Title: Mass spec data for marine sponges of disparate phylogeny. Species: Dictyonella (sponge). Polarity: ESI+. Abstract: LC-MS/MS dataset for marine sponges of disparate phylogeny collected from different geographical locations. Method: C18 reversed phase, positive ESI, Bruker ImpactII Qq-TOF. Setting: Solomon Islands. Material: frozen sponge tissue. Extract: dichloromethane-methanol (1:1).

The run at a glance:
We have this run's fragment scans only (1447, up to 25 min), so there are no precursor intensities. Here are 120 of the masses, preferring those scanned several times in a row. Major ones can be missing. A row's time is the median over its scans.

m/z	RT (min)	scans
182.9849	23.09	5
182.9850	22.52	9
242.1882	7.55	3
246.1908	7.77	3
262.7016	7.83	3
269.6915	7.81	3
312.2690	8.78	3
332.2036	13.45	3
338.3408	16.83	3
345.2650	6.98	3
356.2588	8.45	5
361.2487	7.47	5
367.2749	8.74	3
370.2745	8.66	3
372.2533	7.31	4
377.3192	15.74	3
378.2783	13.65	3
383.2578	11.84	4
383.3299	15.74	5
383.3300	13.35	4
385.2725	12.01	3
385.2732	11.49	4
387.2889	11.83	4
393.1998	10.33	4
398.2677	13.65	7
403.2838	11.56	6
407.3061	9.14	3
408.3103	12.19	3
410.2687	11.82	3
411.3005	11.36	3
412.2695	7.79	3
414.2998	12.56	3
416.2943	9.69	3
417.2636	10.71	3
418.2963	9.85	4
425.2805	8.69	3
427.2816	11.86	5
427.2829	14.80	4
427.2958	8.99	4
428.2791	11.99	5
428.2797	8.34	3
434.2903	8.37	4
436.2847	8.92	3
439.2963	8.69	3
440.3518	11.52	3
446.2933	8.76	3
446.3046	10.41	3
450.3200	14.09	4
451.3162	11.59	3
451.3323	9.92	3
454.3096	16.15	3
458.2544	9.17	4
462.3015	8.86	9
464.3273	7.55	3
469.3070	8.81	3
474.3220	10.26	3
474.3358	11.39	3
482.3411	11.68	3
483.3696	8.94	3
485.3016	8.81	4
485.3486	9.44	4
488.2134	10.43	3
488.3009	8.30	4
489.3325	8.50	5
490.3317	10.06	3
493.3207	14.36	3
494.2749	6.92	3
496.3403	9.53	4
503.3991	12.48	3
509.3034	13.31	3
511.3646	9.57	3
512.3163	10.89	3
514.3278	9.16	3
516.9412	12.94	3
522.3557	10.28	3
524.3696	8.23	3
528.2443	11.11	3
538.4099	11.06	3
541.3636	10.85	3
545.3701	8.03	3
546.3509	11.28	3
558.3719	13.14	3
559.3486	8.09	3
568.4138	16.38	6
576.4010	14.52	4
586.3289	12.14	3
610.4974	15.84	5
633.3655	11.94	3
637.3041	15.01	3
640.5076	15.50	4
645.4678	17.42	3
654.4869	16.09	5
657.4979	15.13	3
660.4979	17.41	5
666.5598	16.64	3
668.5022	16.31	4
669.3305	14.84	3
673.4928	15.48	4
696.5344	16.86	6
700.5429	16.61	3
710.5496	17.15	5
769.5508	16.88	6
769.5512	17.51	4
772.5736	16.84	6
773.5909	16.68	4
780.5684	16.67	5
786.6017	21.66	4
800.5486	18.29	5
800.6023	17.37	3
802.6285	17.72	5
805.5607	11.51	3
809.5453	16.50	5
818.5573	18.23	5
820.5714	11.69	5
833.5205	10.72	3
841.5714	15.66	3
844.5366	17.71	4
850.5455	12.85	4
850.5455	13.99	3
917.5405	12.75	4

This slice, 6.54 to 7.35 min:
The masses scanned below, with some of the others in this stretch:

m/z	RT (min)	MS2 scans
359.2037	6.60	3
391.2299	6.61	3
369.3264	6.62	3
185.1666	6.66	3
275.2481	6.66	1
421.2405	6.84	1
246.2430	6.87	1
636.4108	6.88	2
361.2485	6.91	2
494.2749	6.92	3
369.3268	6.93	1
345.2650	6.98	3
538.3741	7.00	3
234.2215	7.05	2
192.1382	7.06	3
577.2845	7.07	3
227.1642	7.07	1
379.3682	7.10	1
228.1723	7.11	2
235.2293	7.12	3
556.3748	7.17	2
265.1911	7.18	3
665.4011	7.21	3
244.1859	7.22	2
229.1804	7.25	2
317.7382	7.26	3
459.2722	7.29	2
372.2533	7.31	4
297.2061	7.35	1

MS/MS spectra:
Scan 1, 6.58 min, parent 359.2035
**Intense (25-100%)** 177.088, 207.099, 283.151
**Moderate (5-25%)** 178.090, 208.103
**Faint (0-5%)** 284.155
Composition C14H27N6O5+; not identified further. Likely class: Organonitrogen compounds.
Peak assignments:
  207.099: C7H15N2O5+ (loss of C7H12N4)
  283.151: C11H19N6O3+ (loss of C3H8O2)

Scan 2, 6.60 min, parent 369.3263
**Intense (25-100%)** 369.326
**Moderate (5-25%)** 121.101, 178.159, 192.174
C25H41N2+; most likely C25H40N2 as [M+H]+. No structure assigned.
Structure candidates for C25H40N2 [M+H]+, most likely first:
  0.07 Haliclonadiamine, C1=CC2C(CC3CCCCC32)NCCCNC2CC3CCCCC3C2C=C1
  0.05 1,4-bis(2-adamantyl)-1,4-diazepane, C1CN(C2C3CC4CC(C3)CC2C4)CCN(C2C3CC4CC(C3)CC2C4)C1
  0.05 1,3-bis(1-tricyclo[5.3.1.03,9]undecanyl)imidazolidine, C1CC2CC3CC(N4CCN(C56CC7CCCC(C5)C(C7)C6)C4)(C2)CC3C1
  0.83 not listed
Peak assignments:
  121.101: C9H13+
  178.159: C12H20N+ (loss of C13H21N)
  192.174: C13H22N+ (loss of C12H19N)
  369.326: C25H41N2+ precursor

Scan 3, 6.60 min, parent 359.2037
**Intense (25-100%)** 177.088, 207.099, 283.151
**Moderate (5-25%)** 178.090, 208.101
Composition C14H27N6O5+; not identified further. Likely class: Organonitrogen compounds.
Peak assignments:
  207.099: C7H15N2O5+ (loss of C7H12N4)
  283.151: C11H19N6O3+ (loss of C3H8O2)

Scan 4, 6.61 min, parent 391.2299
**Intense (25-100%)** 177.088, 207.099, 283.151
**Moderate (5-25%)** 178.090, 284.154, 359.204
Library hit: Hexa(methoxymethyl)melamine; C15H30N6O6; [M+H]+; COCN(COC)c1nc(N(COC)COC)nc(N(COC)COC)n1. (Organonitrogen compounds).
Peak assignments:
  359.204: C14H27N6O5+ (loss of CH4O)

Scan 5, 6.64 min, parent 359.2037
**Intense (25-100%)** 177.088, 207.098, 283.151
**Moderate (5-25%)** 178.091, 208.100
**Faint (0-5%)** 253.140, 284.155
Composition C14H27N6O5+; not identified further. Likely class: Organonitrogen compounds.
Peak assignments:
  207.098: C7H15N2O5+ (loss of C7H12N4)
  253.140: C10H17N6O2+ (loss of C4H10O3)
  283.151: C11H19N6O3+ (loss of C3H8O2)

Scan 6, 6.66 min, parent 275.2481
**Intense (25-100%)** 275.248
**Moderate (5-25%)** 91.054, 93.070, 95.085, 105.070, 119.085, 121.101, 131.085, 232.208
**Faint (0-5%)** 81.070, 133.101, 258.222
C18H31N2+; most likely C18H30N2 as [M+H]+. No structure assigned.
Structure candidates for C18H30N2 [M+H]+, most likely first:
  0.09 4,13-diazapentacyclo[9.7.1.12,6.015,19.010,20]icosane, C1CC2CNCC3C4CCCC5CNCC(C(C1)C23)C54
  0.05 CCC1(CN)C2CC(C3C4C=CC(C4)C32)C1(CC)CN
  0.86 not listed
Peak assignments:
  81.070: C6H9+ (loss of C12H22N2)
  91.054: C7H7+ (loss of C11H24N2)
  93.070: C7H9+ (loss of C11H22N2)
  95.085: C7H11+ (loss of C11H20N2)
  105.070: C8H9+ (loss of C10H22N2)
  119.085: C9H11+ (loss of C9H20N2)
  121.101: C9H13+ (loss of C9H18N2)
  131.085: C10H11+ (loss of C8H20N2)
  133.101: C10H13+ (loss of C8H18N2)
  232.208: C16H26N+ (loss of C2H5N)
  258.222: C18H28N+ (loss of NH3)
  275.248: C18H31N2+ precursor

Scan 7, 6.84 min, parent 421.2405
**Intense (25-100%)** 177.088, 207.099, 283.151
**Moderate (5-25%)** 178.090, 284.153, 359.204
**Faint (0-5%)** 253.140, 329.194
[M+H]+ of C16H32N6O7, probably COCOCN(COC)c1nc(N(COC)COC)nc(N(COC)COC)n1. Likely class: Organonitrogen compounds.
Structure candidates for C16H32N6O7 [M+H]+, most likely first:
  0.75 COCOCN(COC)c1nc(N(COC)COC)nc(N(COC)COC)n1
  0.25 not listed
Peak assignments:
  253.140: C9H21N2O6+ (loss of C7H12N4O)
  283.151: C10H23N2O7+ (loss of C6H10N4)
  329.194: C13H25N6O4+ (loss of C3H8O3)
  359.204: C14H27N6O5+ from *CN(COC)c1nc(N(COC)COC)nc(N(COC)COC)n1

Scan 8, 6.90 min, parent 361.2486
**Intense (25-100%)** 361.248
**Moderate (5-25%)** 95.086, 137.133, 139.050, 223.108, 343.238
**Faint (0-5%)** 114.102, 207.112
Composition C21H33N2O3+; not identified further.
Peak assignments:
  95.086: C7H11+
  139.050: C6H7N2O2+
  207.112: C11H15N2O2+ (loss of C10H18O)
  223.108: C11H15N2O3+ (loss of C10H18)
  343.238: C21H31N2O2+ (loss of H2O)
  361.248: C21H33N2O3+ precursor

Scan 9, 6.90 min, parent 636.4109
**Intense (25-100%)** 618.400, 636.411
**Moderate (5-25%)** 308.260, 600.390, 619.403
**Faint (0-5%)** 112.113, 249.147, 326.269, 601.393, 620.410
C35H58NO9+; most likely C35H57NO9 as [M+H]+. No structure assigned.
Peak assignments:
  112.113: C7H14N+
  249.147: C15H21O3+
  308.260: C19H34NO2+
  326.269: C19H36NO3+
  600.390: C35H54NO7+ (loss of 2 H2O)
  618.400: C35H56NO8+ (loss of H2O)
  636.411: C35H58NO9+ precursor

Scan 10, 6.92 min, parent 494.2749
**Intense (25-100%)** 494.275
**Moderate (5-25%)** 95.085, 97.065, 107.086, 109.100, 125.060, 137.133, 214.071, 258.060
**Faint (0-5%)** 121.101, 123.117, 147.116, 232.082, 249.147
Small ions: 147.116 C11H15+, 123.117 C9H15+, 121.101 C9H13+, 107.086 C8H11+, 95.085 C7H11+. Candidate ion formulas, none certain: C26H40NO8+, score 0.42. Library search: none.

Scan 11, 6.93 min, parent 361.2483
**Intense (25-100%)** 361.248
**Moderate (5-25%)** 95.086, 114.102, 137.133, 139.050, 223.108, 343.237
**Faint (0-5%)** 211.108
Composition C21H33N2O3+; not identified further.
Peak assignments:
  95.086: C7H11+
  139.050: C6H7N2O2+
  211.108: C10H15N2O3+ (loss of C11H18)
  223.108: C11H15N2O3+ (loss of C10H18)
  343.237: C21H31N2O2+ (loss of H2O)
  361.248: C21H33N2O3+ precursor

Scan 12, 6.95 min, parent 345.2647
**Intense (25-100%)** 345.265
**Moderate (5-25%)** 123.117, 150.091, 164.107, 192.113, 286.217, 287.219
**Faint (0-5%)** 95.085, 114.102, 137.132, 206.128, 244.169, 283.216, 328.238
C20H33N4O+; most likely C20H32N4O as [M+H]+. No structure assigned.
Peak assignments:
  95.085: C7H11+
  114.102: C5H12N3+
  123.117: C9H15+
  150.091: C9H12NO+ (loss of C11H21N3)
  164.107: C10H14NO+ (loss of C10H19N3)
  192.113: C10H14N3O+ (loss of C10H19N)
  206.128: C11H16N3O+ (loss of C9H17N)
  244.169: C16H22NO+ (loss of C4H11N3)
  283.216: C19H27N2+ (loss of CH6N2O)
  286.217: C19H28NO+ (loss of CH5N3)
  328.238: C20H30N3O+ (loss of NH3)
  345.265: C20H33N4O+ precursor

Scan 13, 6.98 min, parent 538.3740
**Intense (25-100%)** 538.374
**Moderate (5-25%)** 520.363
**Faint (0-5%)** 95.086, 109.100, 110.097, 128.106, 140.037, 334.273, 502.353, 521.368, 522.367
Best ion formula, uncertain: C30H52NO7+.
Peak assignments:
  95.086: C7H11+
  109.100: C8H13+
  110.097: C7H12N+
  128.106: C7H14NO+
  334.273: C21H36NO2+
  502.353: C30H48NO5+ (loss of 2 H2O)
  520.363: C30H50NO6+ (loss of H2O)
  538.374: C30H52NO7+ precursor

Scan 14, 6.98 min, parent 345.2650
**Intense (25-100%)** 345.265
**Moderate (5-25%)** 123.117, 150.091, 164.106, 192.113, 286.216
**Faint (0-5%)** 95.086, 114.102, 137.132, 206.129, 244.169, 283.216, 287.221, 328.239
C20H33N4O+; most likely C20H32N4O as [M+H]+. No structure assigned.
Peak assignments:
  95.086: C7H11+
  114.102: C5H12N3+
  123.117: C9H15+
  150.091: C9H12NO+ (loss of C11H21N3)
  164.106: C10H14NO+ (loss of C10H19N3)
  192.113: C10H14N3O+ (loss of C10H19N)
  206.129: C11H16N3O+ (loss of C9H17N)
  244.169: C16H22NO+ (loss of C4H11N3)
  283.216: C19H27N2+ (loss of CH6N2O)
  286.216: C19H28NO+ (loss of CH5N3)
  328.239: C20H30N3O+ (loss of NH3)
  345.265: C20H33N4O+ precursor

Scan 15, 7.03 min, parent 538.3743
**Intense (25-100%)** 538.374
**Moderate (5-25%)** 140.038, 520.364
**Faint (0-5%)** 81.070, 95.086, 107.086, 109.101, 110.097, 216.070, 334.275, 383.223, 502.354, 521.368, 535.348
Best ion formula, uncertain: C30H52NO7+.
Peak assignments:
  81.070: C6H9+
  95.086: C7H11+
  107.086: C8H11+
  109.101: C8H13+
  110.097: C7H12N+
  334.275: C21H36NO2+
  502.354: C30H48NO5+ (loss of 2 H2O)
  520.364: C30H50NO6+ (loss of H2O)
  538.374: C30H52NO7+ precursor

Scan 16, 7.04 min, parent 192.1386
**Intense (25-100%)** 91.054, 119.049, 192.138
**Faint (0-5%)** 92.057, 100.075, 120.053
Composition C12H18NO+; not identified further. Likely class: Benzene and substituted derivatives.
Peak assignments:
  91.054: C7H7+ (loss of C5H11NO)
  100.075: C5H10NO+ (loss of C7H8)
  119.049: C8H7O+ (loss of C4H11N)
  192.138: C12H18NO+ precursor

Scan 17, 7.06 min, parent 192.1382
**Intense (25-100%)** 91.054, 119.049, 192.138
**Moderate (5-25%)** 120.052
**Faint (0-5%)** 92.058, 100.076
Putatively DEET (C12H17NO, [M+H]+): CCN(CC)C(=O)c1cccc(C)c1. Compound class: Benzenoids / Benzene and substituted derivatives.
Peak assignments:
  91.054: C7H7+ from *c1cccc(C)c1
  100.076: C5H10NO+ from *C(=O)N(CC)CC
  119.049: C8H7O+ from *C(=O)c1cccc(C)c1
  192.138: C12H18NO+ precursor

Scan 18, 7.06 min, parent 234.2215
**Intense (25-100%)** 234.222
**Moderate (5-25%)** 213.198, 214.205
Best ion formula, uncertain: C16H28N+. A better scan would help confirm this.

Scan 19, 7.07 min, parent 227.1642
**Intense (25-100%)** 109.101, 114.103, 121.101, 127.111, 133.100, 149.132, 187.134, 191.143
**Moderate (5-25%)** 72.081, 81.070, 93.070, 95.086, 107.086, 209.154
Composition C13H23O3+; not identified further.
Peak assignments:
  81.070: C6H9+ (loss of C7H14O3)
  93.070: C7H9+ (loss of C6H14O3)
  95.086: C7H11+ (loss of C6H12O3)
  107.086: C8H11+ (loss of C5H12O3)
  109.101: C8H13+ (loss of C5H10O3)
  121.101: C9H13+ (loss of C4H10O3)
  127.111: C8H15O+ (loss of C5H8O2)
  133.100: C10H13+
  149.132: C11H17+ (loss of C2H6O3)
  187.134: C10H19O3+ (loss of C3H4)
  191.143: C13H19O+ (loss of 2 H2O)
  209.154: C13H21O2+ (loss of H2O)

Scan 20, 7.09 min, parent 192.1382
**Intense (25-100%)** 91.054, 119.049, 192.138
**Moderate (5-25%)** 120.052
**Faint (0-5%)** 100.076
Composition C12H18NO+; not identified further. Likely class: Benzene and substituted derivatives.
Peak assignments:
  91.054: C7H7+ (loss of C5H11NO)
  100.076: C5H10NO+ (loss of C7H8)
  119.049: C8H7O+ (loss of C4H11N)
  192.138: C12H18NO+ precursor

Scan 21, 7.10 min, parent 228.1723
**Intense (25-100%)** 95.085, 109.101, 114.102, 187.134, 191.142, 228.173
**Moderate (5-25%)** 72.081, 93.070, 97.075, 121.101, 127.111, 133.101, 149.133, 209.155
Small ions: 149.133 C11H17+, 133.101 C10H13+, 121.101 C9H13+, 109.101 C8H13+, 95.085 C7H11+, 93.070 C7H9+, 72.081 C4H10N+. No formula scored well. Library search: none.

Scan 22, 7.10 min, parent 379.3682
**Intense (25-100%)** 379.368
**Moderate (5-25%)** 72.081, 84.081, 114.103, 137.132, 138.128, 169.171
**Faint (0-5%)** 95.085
Composition C24H47N2O+; not identified further.
Peak assignments:
  72.081: C4H10N+
  84.081: C5H10N+
  95.085: C7H11+
  138.128: C9H16N+
  169.171: C10H21N2+
  379.368: C24H47N2O+ precursor

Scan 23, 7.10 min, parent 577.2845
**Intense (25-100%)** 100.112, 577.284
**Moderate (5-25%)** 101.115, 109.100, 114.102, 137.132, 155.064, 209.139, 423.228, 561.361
C32H41N4O4S+; most likely C32H40N4O4S as [M+H]+. No structure assigned.
Structure candidates for C32H40N4O4S [M+H]+, most likely first:
  0.14 CC(C)C(C(=O)OC(Cc1ccccc1)C(=O)NC(Cc1ccccc1)C(=O)N1CCCC1c1nccs1)N(C)C (in silico)
  0.86 not listed
Peak assignments:
  100.112: C6H14N+
  109.100: C8H13+
  114.102: C5H12N3+
  155.064: C7H11N2S+
  209.139: C10H17N4O+
  577.284: C32H41N4O4S+ precursor

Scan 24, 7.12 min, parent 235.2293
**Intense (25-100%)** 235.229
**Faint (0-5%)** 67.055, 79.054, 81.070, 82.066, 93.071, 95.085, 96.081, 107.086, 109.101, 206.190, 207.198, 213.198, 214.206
Precursor loses C2H4 to 207.198. No formula scored well. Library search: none.

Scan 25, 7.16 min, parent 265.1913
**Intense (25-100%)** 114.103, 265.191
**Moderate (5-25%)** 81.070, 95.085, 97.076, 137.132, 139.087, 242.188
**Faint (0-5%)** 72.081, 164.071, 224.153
Composition C15H25N2O2+; not identified further.
Peak assignments:
  72.081: C4H10N+ (loss of C11H15NO2)
  81.070: C6H9+ (loss of C9H16N2O2)
  95.085: C7H11+ (loss of C8H14N2O2)
  97.076: C5H9N2+ (loss of C10H16O2)
  139.087: C7H11N2O+ (loss of C8H14O)
  164.071: C9H10NO2+ (loss of C6H15N)
  265.191: C15H25N2O2+ precursor

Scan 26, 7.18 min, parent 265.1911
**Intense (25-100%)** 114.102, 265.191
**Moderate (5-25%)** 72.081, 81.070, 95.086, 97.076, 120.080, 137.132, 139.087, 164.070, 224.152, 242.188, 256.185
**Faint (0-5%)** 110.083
Composition C15H25N2O2+; not identified further.
Peak assignments:
  72.081: C4H10N+ (loss of C11H15NO2)
  81.070: C6H9+ (loss of C9H16N2O2)
  95.086: C7H11+ (loss of C8H14N2O2)
  97.076: C5H9N2+ (loss of C10H16O2)
  120.080: C8H10N+ (loss of C7H15NO2)
  139.087: C7H11N2O+ (loss of C8H14O)
  164.070: C9H10NO2+ (loss of C6H15N)
  265.191: C15H25N2O2+ precursor

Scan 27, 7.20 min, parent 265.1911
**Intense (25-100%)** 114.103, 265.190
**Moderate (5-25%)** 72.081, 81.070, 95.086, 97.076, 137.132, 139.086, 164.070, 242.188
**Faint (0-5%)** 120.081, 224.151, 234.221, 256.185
Composition C15H25N2O2+; not identified further.
Peak assignments:
  72.081: C4H10N+ (loss of C11H15NO2)
  81.070: C6H9+ (loss of C9H16N2O2)
  95.086: C7H11+ (loss of C8H14N2O2)
  97.076: C5H9N2+ (loss of C10H16O2)
  120.081: C8H10N+ (loss of C7H15NO2)
  139.086: C7H11N2O+ (loss of C8H14O)
  164.070: C9H10NO2+ (loss of C6H15N)
  265.190: C15H25N2O2+ precursor

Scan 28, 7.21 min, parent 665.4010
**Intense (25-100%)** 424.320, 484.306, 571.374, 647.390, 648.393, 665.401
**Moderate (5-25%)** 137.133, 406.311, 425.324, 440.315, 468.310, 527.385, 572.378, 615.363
Precursor loses H2O to 647.390. Candidate ion formulas, none certain: C35H57N2O10+, score 0.42. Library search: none.

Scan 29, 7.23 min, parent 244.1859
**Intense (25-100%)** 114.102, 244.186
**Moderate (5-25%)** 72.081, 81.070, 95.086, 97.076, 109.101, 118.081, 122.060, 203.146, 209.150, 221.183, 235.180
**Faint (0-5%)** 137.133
Precursor loses H2O + NH3 to 209.150. Small ions: 109.101 C8H13+, 97.076 C5H9N2+, 95.086 C7H11+, 81.070 C6H9+, 72.081 C4H10N+. No formula scored well. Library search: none.

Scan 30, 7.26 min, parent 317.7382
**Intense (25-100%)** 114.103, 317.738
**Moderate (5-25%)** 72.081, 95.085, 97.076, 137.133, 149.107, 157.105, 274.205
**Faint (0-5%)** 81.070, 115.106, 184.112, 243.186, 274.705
Small ions: 97.076 C5H9N2+, 95.085 C7H11+, 81.070 C6H9+, 72.081 C4H10N+. No formula scored well. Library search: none.

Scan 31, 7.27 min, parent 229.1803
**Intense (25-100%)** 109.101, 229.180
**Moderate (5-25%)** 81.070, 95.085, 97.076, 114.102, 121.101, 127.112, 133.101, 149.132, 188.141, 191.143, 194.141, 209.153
C13H25O3+; most likely C13H24O3 as [M+H]+. No structure assigned.
Peak assignments:
  81.070: C6H9+ (loss of C7H16O3)
  95.085: C7H11+ (loss of C6H14O3)
  109.101: C8H13+ (loss of C5H12O3)
  121.101: C9H13+
  127.112: C8H15O+ (loss of C5H10O2)
  133.101: C10H13+
  149.132: C11H17+
  229.180: C13H25O3+ precursor

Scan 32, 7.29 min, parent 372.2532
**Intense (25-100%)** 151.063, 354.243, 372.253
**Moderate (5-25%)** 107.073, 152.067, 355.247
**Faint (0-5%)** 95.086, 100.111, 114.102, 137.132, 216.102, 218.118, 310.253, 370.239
Best ion formula, uncertain: C23H34NO3+.
Peak assignments:
  95.086: C7H11+
  100.111: C6H14N+
  216.102: C13H14NO2+ (loss of C10H20O)
  218.118: C13H16NO2+ (loss of C10H18O)
  310.253: C22H32N+ (loss of CH2O3)
  354.243: C23H32NO2+ (loss of H2O)
  372.253: C23H34NO3+ precursor

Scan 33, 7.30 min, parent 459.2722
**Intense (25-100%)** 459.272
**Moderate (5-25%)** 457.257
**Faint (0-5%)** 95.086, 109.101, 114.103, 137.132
Best ion formula, uncertain: C27H39O6+. This ion alone may not settle the call.
Peak assignments:
  95.086: C7H11+
  109.101: C8H13+
  459.272: C27H39O6+ precursor

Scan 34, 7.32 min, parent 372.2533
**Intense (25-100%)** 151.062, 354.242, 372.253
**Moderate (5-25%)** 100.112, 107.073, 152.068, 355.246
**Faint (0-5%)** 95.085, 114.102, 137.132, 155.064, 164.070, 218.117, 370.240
Best ion formula, uncertain: C23H34NO3+.
Peak assignments:
  95.085: C7H11+
  100.112: C6H14N+
  164.070: C9H10NO2+
  218.117: C13H16NO2+ (loss of C10H18O)
  354.242: C23H32NO2+ (loss of H2O)
  372.253: C23H34NO3+ precursor

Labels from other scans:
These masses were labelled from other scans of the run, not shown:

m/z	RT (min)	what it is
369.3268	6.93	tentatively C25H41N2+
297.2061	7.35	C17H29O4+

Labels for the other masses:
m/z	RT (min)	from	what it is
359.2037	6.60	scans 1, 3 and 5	C14H27N6O5+
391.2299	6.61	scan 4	putatively Hexa(methoxymethyl)melamine, C15H30N6O6 [M+H]+, usually a lab contaminant
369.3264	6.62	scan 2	probably C25H40N2 [M+H]+
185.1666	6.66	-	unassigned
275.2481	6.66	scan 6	probably C18H30N2 [M+H]+
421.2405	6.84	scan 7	likely COCOCN(COC)c1nc(N(COC)COC)nc(N(COC)COC)n1, C16H32N6O7 [M+H]+, usually a lab contaminant
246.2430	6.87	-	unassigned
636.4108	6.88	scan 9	probably C35H57NO9 [M+H]+
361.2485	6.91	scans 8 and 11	C21H33N2O3+
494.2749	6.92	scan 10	unassigned
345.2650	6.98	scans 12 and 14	probably C20H32N4O [M+H]+
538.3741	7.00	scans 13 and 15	tentatively C30H52NO7+
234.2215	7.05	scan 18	tentatively C16H28N+
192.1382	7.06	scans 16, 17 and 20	putatively DEET, C12H17NO [M+H]+
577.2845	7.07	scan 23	probably C32H40N4O4S [M+H]+
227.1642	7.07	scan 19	C13H23O3+
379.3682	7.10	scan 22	C24H47N2O+
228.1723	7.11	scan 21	unassigned
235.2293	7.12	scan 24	unassigned
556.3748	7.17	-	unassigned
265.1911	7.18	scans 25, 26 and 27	C15H25N2O2+
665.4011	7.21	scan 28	unassigned
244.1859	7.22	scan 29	unassigned
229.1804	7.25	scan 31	probably C13H24O3 [M+H]+
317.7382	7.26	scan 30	unassigned
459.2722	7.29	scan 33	tentatively C27H39O6+
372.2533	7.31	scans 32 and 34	tentatively C23H34NO3+